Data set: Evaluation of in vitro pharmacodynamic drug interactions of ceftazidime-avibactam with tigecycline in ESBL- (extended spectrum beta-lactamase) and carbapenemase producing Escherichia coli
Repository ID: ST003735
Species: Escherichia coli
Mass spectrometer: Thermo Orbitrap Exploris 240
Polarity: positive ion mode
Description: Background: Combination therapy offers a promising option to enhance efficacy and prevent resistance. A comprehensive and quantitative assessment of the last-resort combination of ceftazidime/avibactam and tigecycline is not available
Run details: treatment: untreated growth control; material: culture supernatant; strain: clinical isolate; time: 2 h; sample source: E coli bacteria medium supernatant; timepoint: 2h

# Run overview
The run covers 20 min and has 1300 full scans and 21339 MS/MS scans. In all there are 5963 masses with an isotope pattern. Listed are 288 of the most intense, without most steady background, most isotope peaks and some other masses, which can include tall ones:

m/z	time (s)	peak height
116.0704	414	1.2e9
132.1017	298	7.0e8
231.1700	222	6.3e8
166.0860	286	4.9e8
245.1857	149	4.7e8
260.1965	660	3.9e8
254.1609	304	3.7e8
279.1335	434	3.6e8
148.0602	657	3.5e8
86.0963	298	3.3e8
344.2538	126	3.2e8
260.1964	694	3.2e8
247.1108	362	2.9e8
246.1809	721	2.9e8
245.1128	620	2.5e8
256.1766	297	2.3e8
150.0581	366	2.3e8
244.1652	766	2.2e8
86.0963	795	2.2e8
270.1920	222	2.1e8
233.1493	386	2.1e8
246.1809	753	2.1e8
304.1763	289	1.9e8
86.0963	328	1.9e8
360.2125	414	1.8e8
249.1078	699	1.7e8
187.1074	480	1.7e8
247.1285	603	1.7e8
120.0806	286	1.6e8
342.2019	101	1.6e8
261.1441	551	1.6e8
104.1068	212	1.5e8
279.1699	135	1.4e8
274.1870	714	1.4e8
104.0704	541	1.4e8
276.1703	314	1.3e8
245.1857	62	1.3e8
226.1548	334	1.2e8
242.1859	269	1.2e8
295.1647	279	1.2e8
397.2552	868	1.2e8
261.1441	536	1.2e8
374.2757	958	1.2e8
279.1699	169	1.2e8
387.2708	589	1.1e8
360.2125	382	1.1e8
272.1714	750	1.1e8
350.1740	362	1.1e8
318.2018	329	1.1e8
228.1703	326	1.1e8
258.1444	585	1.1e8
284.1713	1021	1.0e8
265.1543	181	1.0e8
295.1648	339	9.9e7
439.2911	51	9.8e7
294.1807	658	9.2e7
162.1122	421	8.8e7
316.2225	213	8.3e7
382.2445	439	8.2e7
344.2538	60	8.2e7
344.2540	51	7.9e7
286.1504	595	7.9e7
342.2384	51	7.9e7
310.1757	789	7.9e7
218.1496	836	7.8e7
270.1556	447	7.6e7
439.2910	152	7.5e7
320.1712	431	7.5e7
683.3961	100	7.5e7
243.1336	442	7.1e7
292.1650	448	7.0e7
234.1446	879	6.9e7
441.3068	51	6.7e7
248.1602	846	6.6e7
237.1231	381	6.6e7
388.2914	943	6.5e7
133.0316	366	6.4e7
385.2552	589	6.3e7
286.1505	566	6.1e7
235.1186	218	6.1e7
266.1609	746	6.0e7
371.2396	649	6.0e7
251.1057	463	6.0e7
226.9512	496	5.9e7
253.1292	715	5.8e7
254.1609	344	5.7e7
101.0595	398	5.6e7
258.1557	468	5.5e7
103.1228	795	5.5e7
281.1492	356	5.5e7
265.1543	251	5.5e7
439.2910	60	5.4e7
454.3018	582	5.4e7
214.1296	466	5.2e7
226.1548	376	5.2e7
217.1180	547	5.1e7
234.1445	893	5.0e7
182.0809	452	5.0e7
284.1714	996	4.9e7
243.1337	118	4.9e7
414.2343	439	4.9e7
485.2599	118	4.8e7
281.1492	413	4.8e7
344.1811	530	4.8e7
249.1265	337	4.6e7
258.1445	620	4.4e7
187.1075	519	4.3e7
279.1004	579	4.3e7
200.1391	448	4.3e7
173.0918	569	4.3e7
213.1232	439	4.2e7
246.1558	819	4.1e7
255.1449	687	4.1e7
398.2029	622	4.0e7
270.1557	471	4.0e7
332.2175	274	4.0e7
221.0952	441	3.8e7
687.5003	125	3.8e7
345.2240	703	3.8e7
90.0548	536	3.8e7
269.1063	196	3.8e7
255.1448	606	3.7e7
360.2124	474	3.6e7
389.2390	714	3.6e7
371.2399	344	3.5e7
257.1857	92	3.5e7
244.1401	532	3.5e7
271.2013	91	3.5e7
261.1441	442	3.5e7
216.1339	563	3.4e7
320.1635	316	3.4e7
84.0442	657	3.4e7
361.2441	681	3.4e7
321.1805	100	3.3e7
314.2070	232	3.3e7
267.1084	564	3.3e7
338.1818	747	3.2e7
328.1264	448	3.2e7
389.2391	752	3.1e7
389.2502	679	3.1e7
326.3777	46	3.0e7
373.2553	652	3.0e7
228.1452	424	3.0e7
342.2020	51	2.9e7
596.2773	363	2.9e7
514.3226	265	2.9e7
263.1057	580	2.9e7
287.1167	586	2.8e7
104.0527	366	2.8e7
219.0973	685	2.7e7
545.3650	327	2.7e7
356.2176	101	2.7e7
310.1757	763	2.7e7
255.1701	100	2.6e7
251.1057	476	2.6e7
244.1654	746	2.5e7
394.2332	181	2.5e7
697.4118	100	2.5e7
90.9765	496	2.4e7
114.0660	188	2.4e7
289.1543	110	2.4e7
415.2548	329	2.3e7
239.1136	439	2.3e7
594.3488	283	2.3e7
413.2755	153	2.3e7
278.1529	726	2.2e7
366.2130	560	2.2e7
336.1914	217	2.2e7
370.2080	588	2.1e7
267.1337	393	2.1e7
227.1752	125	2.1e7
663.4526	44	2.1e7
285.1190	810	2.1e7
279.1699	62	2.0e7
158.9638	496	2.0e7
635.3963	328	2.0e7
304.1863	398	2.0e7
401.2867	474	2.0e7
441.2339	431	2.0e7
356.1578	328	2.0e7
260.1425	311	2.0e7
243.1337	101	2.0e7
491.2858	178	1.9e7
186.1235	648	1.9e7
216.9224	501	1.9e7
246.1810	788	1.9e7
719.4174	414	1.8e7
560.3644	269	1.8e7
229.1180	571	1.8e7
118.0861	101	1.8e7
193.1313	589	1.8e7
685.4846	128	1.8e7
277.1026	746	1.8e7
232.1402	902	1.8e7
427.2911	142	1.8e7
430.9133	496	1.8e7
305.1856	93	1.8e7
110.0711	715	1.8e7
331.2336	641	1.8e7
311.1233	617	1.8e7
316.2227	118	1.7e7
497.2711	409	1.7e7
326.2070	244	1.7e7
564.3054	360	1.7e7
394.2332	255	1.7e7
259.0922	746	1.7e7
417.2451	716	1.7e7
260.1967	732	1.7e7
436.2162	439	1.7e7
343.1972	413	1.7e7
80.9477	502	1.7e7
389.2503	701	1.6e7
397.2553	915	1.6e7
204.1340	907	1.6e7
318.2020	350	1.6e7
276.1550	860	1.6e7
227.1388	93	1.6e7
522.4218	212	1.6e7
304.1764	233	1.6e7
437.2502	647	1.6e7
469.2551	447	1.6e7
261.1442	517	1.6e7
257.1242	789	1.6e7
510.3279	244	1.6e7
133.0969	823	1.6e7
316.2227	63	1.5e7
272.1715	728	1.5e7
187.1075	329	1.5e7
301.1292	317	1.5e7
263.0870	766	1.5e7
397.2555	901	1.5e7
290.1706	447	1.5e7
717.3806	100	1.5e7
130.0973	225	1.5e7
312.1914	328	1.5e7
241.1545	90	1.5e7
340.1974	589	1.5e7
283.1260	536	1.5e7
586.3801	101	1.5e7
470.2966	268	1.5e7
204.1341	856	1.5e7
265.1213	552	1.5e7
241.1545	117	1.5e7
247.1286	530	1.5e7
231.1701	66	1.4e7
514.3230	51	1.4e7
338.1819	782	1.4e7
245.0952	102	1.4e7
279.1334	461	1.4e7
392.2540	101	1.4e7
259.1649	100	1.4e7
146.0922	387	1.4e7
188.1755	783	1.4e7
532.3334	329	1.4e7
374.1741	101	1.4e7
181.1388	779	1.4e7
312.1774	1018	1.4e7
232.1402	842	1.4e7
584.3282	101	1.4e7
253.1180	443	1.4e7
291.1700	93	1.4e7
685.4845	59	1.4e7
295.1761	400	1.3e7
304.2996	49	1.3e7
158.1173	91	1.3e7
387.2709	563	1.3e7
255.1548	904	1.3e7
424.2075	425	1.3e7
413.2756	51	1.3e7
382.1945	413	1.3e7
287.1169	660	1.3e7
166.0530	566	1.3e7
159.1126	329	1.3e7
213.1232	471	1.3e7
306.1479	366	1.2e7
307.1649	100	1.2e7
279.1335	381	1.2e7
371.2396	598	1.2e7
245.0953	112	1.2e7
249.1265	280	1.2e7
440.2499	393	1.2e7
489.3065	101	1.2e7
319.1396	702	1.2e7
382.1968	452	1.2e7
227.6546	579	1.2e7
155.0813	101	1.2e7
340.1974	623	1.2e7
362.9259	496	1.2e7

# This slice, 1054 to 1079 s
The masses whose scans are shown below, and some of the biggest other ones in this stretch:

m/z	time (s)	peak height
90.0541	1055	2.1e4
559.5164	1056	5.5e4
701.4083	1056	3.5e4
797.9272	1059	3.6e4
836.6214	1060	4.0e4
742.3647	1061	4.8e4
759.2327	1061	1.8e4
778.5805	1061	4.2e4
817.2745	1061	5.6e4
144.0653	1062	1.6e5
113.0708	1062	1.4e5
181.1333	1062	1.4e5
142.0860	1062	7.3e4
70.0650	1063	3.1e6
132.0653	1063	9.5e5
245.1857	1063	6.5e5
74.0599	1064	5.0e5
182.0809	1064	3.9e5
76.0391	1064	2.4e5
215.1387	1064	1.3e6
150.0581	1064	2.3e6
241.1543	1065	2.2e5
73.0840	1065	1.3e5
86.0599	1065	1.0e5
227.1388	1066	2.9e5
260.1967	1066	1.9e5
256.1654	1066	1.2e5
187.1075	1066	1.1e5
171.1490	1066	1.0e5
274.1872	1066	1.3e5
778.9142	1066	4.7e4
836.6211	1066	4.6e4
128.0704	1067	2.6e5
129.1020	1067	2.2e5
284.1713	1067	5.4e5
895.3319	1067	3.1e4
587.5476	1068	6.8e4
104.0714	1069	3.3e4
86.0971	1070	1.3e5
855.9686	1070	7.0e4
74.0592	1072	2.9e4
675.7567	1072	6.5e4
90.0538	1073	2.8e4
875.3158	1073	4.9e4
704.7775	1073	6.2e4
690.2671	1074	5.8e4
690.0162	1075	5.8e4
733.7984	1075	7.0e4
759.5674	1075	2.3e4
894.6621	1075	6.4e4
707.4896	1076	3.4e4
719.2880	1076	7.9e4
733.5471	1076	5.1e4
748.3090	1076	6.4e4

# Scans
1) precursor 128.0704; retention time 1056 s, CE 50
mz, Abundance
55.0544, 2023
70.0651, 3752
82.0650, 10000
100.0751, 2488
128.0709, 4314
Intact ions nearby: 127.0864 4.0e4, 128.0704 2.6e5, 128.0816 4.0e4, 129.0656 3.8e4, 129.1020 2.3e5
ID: Likely formula C6H9NO2 ([M+H]+, ion C6H10NO2+).
Peak assignments: 55.0544 C4H7+ loss of C2H3NO2; 70.0651 C4H8N+ loss of C2H2O2; 82.0650 C5H8N+ loss of CH2O2; 100.0751 C5H10NO+ loss of CO; 128.0709 C6H10NO2+ (precursor)

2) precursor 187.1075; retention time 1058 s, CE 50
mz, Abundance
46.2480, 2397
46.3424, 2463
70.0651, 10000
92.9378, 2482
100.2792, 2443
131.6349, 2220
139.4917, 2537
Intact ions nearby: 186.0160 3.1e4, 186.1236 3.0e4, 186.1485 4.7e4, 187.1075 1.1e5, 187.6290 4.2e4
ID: The ion is C8H15N2O3+. A better scan would help confirm this. Some main peaks are unassigned, so the spectrum may be mixed.

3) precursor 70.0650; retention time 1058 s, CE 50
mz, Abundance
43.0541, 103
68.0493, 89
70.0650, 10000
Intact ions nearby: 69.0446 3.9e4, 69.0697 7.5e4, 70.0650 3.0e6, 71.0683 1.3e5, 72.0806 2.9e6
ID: The ion is C4H8N+.
Peak assignments: 43.0541 C3H7+ loss of HCN; 70.0650 C4H8N+ (precursor)

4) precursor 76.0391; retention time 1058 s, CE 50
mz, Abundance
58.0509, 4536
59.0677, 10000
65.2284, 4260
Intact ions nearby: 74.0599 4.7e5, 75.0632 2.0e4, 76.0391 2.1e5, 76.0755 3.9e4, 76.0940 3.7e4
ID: Tentative composition C2H6NO2+. A better scan would help confirm this. Some main peaks are unassigned, so the spectrum may be mixed.

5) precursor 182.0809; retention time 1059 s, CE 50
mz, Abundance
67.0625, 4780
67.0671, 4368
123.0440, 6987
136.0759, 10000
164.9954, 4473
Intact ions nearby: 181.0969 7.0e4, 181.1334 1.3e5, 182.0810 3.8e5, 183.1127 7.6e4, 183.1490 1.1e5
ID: Likely formula C9H11NO3 ([M+H]+, ion C9H12NO3+).
Possible structures for C9H11NO3 [M+H]+ (probability): o-Tyrosine, NC(Cc1ccccc1O)C(=O)O (0.43); Adrenalone, CNCC(=O)c1ccc(O)c(O)c1 (0.11); none of these (0.46)
Peak assignments: 123.0440 C7H7O2+ loss of C2H5NO; 136.0759 C8H10NO+ loss of CH2O2

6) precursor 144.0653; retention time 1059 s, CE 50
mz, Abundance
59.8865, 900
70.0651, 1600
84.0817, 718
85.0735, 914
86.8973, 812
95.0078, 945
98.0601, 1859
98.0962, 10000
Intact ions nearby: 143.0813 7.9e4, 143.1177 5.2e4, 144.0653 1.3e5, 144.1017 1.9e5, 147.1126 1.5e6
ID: The ion is C6H10NO3+. A better scan would help confirm this. Some main peaks are unassigned, so the spectrum may be mixed. The spectrum may be mixed.

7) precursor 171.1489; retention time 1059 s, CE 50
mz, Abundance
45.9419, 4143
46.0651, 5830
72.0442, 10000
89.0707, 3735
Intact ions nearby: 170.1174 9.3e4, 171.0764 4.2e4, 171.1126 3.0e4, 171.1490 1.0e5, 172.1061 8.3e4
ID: Likely formula C9H18N2O ([M+H]+, ion C9H19N2O+). Class: Organic carbonic acids and derivatives.
Possible structures for C9H18N2O [M+H]+ (probability): 3-Cyclohexyl-1,1-dimethylurea, CN(C)C(=O)NC1CCCCC1 (0.16); none of these (0.84)
Peak assignments: 46.0651 C2H8N+; 72.0442 C3H6NO+ loss of C6H13N; 89.0707 C3H9N2O+ loss of C6H10

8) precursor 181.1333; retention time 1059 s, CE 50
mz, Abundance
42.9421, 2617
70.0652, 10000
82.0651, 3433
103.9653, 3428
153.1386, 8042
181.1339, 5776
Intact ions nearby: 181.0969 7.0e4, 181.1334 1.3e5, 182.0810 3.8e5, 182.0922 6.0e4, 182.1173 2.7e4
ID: Likely formula C10H16N2O ([M+H]+, ion C10H17N2O+).
Possible structures for C10H16N2O [M+H]+ (probability): 2-(3,4-dihydro-2H-pyrrol-4-yl)piperidine-1-carbaldehyde, O=CN1CCCCC1C1C=NCC1 (0.16); Smipine, O=CN1CCCCC1C1=NCCC1 (0.10); none of these (0.74)
Peak assignments: 70.0652 C4H8N+; 82.0651 C5H8N+ loss of C5H9NO; 153.1386 C9H17N2+ loss of CO; 181.1339 C10H17N2O+ (precursor)

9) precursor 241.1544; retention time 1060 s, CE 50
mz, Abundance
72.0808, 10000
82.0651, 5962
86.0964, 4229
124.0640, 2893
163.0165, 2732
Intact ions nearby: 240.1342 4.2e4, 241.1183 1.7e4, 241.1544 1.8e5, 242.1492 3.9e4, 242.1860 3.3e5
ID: The ion is C12H21N2O3+.
Peak assignments: 72.0808 C4H10N+; 82.0651 C5H8N+; 86.0964 C5H12N+

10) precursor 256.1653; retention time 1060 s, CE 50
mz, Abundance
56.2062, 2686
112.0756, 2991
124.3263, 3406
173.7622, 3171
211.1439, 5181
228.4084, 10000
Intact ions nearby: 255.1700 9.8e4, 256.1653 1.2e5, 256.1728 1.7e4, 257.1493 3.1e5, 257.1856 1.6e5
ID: Tentative composition C12H22N3O3+. Some main peaks are unassigned, so the spectrum may be mixed.

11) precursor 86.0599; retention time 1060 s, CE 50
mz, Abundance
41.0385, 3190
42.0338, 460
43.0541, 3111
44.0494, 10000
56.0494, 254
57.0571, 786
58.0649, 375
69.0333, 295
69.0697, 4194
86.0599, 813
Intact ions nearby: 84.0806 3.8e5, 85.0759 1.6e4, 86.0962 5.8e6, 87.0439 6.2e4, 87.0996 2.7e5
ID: Likely formula C4H7NO ([M+H]+, ion C4H8NO+).
Possible structures for C4H7NO [M+H]+ (probability): pyrrolidin-3-one, O=C1CCNC1 (0.10); 2-methylazetidin-3-one, CC1NCC1=O (0.03); none of these (0.87)
Peak assignments: 41.0385 C3H5+ loss of CH3NO; 42.0338 C2H4N+ loss of C2H4O; 43.0541 C3H7+ loss of HNCO; 44.0494 C2H6N+ loss of C2H2O; 86.0599 C4H8NO+ (precursor)

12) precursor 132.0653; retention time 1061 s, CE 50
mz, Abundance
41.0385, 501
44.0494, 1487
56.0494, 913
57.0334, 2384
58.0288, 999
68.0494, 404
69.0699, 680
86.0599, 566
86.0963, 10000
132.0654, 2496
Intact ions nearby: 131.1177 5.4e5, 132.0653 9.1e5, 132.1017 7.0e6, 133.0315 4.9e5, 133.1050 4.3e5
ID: The ion is C5H10NO3+. Some main peaks are unassigned, so the spectrum may be mixed. The spectrum may be mixed.

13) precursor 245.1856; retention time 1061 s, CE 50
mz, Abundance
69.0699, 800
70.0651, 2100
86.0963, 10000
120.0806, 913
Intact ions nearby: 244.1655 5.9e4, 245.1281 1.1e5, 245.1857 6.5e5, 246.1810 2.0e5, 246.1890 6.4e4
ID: [M+H]+ of C12H24N2O3; a weak lead is H-Leu-Ile-OH, CCC(C)C(NC(=O)C(N)CC(C)C)C(=O)O or something close to it. Class: Carboxylic acids and derivatives.
Peak assignments: 69.0699 C5H9+; 70.0651 C4H8N+; 86.0963 C5H12N+; 120.0806 C8H10N+

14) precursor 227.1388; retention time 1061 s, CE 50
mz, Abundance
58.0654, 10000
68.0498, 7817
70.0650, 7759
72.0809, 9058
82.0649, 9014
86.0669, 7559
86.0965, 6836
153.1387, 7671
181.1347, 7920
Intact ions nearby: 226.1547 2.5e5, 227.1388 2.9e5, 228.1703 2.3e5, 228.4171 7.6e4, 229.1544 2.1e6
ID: Likely formula C11H18N2O3 ([M+H]+, ion C11H19N2O3+). Class: Carboxylic acids and derivatives.
Possible structures for C11H18N2O3 [M+H]+ (probability): cyclo(L-Leu-L-4-Hyp), CC(C)CC1NC(=O)C2CC(O)CN2C1=O (0.12); CC(C)CC1NC(=O)C2C(O)CCN2C1=O (0.10); CCC(C)C1NC(=O)C2C(O)CCN2C1=O (0.07); CCC(C)C1NC(=O)C2CCC(O)N2C1=O (0.04); Staphyloamide A, CCC(C)C1NC(=O)C2(O)CCCN2C1=O (0.04); none of these (0.63)
Peak assignments: 58.0654 C3H8N+; 68.0498 C4H6N+; 70.0650 C4H8N+; 72.0809 C4H10N+; 82.0649 C5H8N+; 86.0965 C5H12N+; 153.1387 C9H17N2+ loss of C2H2O3

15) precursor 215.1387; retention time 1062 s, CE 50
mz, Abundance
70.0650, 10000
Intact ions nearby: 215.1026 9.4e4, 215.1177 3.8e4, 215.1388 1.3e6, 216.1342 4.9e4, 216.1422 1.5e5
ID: [M+H]+ of C10H18N2O3; probably H-Pro-Val-OH, CC(C)C(NC(=O)C1CCCN1)C(=O)O or a near isomer. Class: Carboxylic acids and derivatives.
Peak assignments: 70.0650 C4H8N+

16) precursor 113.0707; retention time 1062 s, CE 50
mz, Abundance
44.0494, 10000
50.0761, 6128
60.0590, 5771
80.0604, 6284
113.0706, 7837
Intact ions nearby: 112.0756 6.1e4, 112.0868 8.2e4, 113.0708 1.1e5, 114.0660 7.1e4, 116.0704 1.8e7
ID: Tentative composition C5H9N2O+. Some main peaks are unassigned, so the spectrum may be mixed.

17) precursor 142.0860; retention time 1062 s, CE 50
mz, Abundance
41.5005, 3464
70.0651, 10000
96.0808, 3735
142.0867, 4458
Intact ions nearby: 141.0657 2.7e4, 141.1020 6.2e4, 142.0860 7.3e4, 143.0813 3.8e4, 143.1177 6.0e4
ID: The ion is C7H12NO2+.
Possible structures for C7H11NO2 [M+H]+ (probability): CC1OC(=O)C2CCCN12 (0.18); none of these (0.82)
Peak assignments: 70.0651 C4H8N+ loss of C3H4O2; 96.0808 C6H10N+ loss of CH2O2; 142.0867 C7H12NO2+ (precursor)

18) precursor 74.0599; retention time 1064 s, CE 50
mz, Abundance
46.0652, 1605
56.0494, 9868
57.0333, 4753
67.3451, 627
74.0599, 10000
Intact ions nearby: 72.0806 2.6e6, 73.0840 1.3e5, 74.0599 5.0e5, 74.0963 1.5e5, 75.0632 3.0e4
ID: Likely formula C3H7NO ([M+H]+, ion C3H8NO+).
Possible structures for C3H7NO [M+H]+ (probability): Aminoacetone, CC(=O)CN (0.39); Propanamide, CCC(N)=O (0.09); 2-aminoprop-2-en-1-ol, C=C(N)CO (0.03); none of these (0.49)
Peak assignments: 46.0652 C2H8N+ loss of CO; 56.0494 C3H6N+ loss of H2O; 57.0333 C3H5O+ loss of NH3; 74.0599 C3H8NO+ (precursor)

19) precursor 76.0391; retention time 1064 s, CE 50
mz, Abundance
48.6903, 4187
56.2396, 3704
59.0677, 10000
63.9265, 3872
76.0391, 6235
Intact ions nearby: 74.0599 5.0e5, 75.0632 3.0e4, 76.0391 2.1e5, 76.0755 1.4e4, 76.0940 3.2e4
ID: Tentative composition C2H6NO2+. A better scan would help confirm this. Some main peaks are unassigned, so the spectrum may be mixed.

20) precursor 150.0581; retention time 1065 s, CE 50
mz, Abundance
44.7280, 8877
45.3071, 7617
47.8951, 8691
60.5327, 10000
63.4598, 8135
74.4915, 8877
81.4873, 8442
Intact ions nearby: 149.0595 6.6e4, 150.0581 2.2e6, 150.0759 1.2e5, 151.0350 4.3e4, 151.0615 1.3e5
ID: The ion is C5H12NO2S+. A better scan would help confirm this. Some main peaks are unassigned, so the spectrum may be mixed.

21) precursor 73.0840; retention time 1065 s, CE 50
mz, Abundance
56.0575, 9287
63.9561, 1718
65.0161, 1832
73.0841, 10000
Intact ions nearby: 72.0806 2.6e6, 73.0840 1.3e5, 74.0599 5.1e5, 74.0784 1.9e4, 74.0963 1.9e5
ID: The ion is C4H10N+. What was isolated is the M+1 isotope of that ion.

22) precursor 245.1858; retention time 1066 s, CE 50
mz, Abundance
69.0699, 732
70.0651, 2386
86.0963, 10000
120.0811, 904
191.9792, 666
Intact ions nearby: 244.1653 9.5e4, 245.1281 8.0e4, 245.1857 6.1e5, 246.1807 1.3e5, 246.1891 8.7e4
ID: [M+H]+ of C12H24N2O3; a weak lead is H-Leu-Ile-OH, CCC(C)C(NC(=O)C(N)CC(C)C)C(=O)O or something close to it. Class: Carboxylic acids and derivatives.
Peak assignments: 69.0699 C5H9+; 70.0651 C4H8N+; 86.0963 C5H12N+; 120.0811 C8H10N+

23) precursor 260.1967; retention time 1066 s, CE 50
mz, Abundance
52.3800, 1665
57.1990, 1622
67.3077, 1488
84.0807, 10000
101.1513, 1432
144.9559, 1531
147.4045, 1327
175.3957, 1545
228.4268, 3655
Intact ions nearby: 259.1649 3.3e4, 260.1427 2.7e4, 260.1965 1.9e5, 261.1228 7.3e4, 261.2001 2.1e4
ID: The ion is C12H26N3O3+. A better scan would help confirm this. Some main peaks are unassigned, so the spectrum may be mixed.

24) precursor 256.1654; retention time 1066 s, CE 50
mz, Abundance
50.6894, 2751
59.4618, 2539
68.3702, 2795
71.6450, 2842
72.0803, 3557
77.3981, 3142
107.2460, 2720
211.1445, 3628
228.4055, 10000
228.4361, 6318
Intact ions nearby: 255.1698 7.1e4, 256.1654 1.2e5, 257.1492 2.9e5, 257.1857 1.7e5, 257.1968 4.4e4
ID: The ion is C12H22N3O3+. A better scan would help confirm this. Some main peaks are unassigned, so the spectrum may be mixed.

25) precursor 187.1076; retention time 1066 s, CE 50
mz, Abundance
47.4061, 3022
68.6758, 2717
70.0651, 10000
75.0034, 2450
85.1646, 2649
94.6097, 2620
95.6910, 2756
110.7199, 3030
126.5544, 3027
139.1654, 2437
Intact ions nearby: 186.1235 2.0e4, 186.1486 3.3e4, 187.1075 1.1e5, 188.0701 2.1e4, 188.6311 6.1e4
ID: Likely formula C8H14N2O3 ([M+H]+, ion C8H15N2O3+). Some main peaks are unassigned, so the spectrum may be mixed.

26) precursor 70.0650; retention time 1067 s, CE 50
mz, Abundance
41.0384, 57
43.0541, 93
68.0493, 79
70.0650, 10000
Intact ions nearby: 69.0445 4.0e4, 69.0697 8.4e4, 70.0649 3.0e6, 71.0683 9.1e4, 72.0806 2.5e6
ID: The ion is C4H8N+.
Peak assignments: 41.0384 C3H5+ loss of CH3N; 43.0541 C3H7+ loss of HCN; 70.0650 C4H8N+ (precursor)

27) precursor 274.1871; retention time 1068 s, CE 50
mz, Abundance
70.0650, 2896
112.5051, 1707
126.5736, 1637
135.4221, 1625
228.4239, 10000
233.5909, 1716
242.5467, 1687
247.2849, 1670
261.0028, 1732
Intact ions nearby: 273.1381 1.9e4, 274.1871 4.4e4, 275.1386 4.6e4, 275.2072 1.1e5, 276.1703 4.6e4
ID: Tentative composition C11H24N5O3+. May be an in-source fragment. Some main peaks are unassigned, so the spectrum may be mixed.

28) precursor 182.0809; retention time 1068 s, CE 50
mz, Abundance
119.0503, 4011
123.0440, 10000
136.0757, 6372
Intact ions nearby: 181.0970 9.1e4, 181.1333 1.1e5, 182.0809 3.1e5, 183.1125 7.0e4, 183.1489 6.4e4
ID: [M+H]+ of C9H11NO3; a weak lead is Tyrosine, NC(Cc1ccc(O)cc1)C(=O)O or something close to it.
Possible structures for C9H11NO3 [M+H]+ (probability): Tyrosine, NC(Cc1ccc(O)cc1)C(=O)O (0.43); Adrenalone, CNCC(=O)c1ccc(O)c(O)c1 (0.08); o-Tyrosine, NC(Cc1ccccc1O)C(=O)O (0.04); 3-Hydroxyphenylalanine, NC(Cc1cccc(O)c1)C(=O)O (0.03); none of these (0.42)
Peak assignments: 123.0440 C7H7O2+ loss of C2H5NO; 136.0757 C8H10NO+ loss of CH2O2

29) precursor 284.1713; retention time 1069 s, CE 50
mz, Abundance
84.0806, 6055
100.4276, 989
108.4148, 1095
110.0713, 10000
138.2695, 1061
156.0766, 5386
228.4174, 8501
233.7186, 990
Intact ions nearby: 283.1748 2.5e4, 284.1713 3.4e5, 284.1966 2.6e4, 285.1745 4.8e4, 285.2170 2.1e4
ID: [M+H]+ of C12H21N5O3; probably lysylhistidine, NCCCCC(N)C(=O)NC(Cc1cnc[nH]1)C(=O)O or a near isomer. Class: Carboxylic acids and derivatives.
Peak assignments: 84.0806 C5H10N+; 110.0713 C5H8N3+; 156.0766 C6H10N3O2+

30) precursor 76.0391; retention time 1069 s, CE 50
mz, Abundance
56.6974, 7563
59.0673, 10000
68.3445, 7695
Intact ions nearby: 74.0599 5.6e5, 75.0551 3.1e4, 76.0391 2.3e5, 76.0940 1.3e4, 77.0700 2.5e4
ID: Tentative composition C2H6NO2+. A better scan would help confirm this. Some main peaks are unassigned, so the spectrum may be mixed.

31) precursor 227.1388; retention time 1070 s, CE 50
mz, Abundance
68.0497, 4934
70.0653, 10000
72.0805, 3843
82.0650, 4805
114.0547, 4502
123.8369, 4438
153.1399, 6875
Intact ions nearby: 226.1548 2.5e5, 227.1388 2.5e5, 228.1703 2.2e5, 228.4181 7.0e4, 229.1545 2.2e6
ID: Tentative composition C11H19N2O3+.
Peak assignments: 68.0497 C4H6N+; 70.0653 C4H8N+; 72.0805 C4H10N+; 82.0650 C5H8N+; 114.0547 C5H8NO2+

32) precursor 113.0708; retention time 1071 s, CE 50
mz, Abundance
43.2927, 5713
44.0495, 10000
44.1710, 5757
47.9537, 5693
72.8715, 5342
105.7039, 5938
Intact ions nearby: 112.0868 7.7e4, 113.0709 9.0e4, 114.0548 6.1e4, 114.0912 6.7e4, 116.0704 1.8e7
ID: The ion is C5H9N2O+. A better scan would help confirm this. Some main peaks are unassigned, so the spectrum may be mixed.

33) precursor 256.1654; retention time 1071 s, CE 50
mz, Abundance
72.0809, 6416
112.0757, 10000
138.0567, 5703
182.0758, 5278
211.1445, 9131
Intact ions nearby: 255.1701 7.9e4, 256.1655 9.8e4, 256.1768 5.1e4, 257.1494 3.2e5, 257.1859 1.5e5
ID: Tentative composition C12H22N3O3+.
Peak assignments: 72.0809 C4H10N+; 112.0757 C6H10NO+; 211.1445 C11H19N2O2+ loss of CH3NO

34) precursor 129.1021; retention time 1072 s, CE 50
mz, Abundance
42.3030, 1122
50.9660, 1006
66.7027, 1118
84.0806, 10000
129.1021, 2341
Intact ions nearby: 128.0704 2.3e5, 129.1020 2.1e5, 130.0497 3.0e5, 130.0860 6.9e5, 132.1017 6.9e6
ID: Likely formula C6H12N2O ([M+H]+, ion C6H13N2O+). Class: Carboxylic acids and derivatives. A better scan would help confirm this.
Possible structures for C6H12N2O [M+H]+ (probability): NC1CCCCNC1=O (0.29); none of these (0.71)
Peak assignments: 84.0806 C5H10N+ loss of CH3NO; 129.1021 C6H13N2O+ (precursor)

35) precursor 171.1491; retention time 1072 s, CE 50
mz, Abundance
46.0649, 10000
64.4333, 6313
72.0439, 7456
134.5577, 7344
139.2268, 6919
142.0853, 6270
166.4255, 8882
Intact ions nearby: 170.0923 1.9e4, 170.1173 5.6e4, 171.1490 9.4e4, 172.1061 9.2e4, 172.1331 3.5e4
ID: Tentative composition C9H19N2O+. Some main peaks are unassigned, so the spectrum may be mixed.

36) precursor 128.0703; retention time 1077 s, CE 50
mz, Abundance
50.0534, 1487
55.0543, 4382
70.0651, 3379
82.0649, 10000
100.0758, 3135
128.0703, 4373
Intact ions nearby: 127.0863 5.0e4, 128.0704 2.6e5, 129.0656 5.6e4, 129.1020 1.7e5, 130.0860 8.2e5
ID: Likely formula C6H9NO2 ([M+H]+, ion C6H10NO2+).
Peak assignments: 55.0543 C4H7+ loss of C2H3NO2; 70.0651 C4H8N+ loss of C2H2O2; 82.0649 C5H8N+ loss of CH2O2; 100.0758 C5H10NO+ loss of CO; 128.0703 C6H10NO2+ (precursor)

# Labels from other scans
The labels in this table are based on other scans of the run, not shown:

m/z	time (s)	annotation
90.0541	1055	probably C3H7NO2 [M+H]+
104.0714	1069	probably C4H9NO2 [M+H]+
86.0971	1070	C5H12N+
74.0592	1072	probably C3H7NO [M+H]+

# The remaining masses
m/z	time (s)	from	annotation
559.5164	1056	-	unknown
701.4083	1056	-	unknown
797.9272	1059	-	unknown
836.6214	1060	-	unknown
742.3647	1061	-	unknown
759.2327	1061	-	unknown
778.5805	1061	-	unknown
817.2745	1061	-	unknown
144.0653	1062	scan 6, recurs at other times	probably C6H10NO3+ (the spectrum may be mixed) (perhaps background, or a peak's tail)
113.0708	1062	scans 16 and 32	tentatively C5H9N2O+ (the spectrum may be mixed)
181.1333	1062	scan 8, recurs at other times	probably C10H16N2O [M+H]+ (perhaps background, or a peak's tail)
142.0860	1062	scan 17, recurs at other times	C7H12NO2+ (perhaps background, or a peak's tail)
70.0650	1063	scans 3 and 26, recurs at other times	C4H8N+ (perhaps background, or a peak's tail)
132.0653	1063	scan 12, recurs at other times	probably C5H10NO3+ (the spectrum may be mixed) (perhaps background, or a peak's tail)
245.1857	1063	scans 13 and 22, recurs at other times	tentatively H-Leu-Ile-OH or an isomer, C12H24N2O3 [M+H]+ (perhaps background, or a peak's tail)
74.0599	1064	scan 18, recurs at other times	probably C3H7NO [M+H]+ (perhaps background, or a peak's tail)
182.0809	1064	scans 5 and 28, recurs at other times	tentatively Tyrosine or an isomer, C9H11NO3 [M+H]+ (perhaps background, or a peak's tail)
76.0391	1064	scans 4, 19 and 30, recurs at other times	tentatively C2H6NO2+ (the spectrum may be mixed) (perhaps background, or a peak's tail)
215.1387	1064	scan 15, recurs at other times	likely H-Pro-Val-OH or an isomer, C10H18N2O3 [M+H]+ (perhaps background, or a peak's tail)
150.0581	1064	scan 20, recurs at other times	probably C5H12NO2S+ (the spectrum may be mixed) (perhaps background, or a peak's tail)
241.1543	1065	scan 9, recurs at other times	C12H21N2O3+ (perhaps background, or a peak's tail)
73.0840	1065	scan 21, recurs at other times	perhaps an isotope peak of C4H10N+ (perhaps background, or a peak's tail)
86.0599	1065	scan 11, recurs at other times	probably C4H7NO [M+H]+ (perhaps background, or a peak's tail)
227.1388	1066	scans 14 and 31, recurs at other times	probably C11H18N2O3 [M+H]+ (perhaps background, or a peak's tail)
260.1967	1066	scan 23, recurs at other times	probably C12H26N3O3+ (the spectrum may be mixed) (perhaps background, or a peak's tail)
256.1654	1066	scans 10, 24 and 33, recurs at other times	tentatively C12H22N3O3+ (the spectrum may be mixed) (perhaps background, or a peak's tail)
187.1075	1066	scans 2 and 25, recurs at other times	probably C8H14N2O3 [M+H]+ (the spectrum may be mixed) (perhaps background, or a peak's tail)
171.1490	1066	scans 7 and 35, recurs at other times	probably C9H18N2O [M+H]+ (perhaps background, or a peak's tail)
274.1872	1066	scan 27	tentatively C11H24N5O3+ (the spectrum may be mixed)
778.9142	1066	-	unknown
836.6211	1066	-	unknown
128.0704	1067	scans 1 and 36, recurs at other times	probably C6H9NO2 [M+H]+ (perhaps background, or a peak's tail)
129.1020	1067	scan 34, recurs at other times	probably C6H12N2O [M+H]+ (perhaps background, or a peak's tail)
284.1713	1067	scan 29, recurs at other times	likely lysylhistidine or an isomer, C12H21N5O3 [M+H]+ (perhaps background, or a peak's tail)
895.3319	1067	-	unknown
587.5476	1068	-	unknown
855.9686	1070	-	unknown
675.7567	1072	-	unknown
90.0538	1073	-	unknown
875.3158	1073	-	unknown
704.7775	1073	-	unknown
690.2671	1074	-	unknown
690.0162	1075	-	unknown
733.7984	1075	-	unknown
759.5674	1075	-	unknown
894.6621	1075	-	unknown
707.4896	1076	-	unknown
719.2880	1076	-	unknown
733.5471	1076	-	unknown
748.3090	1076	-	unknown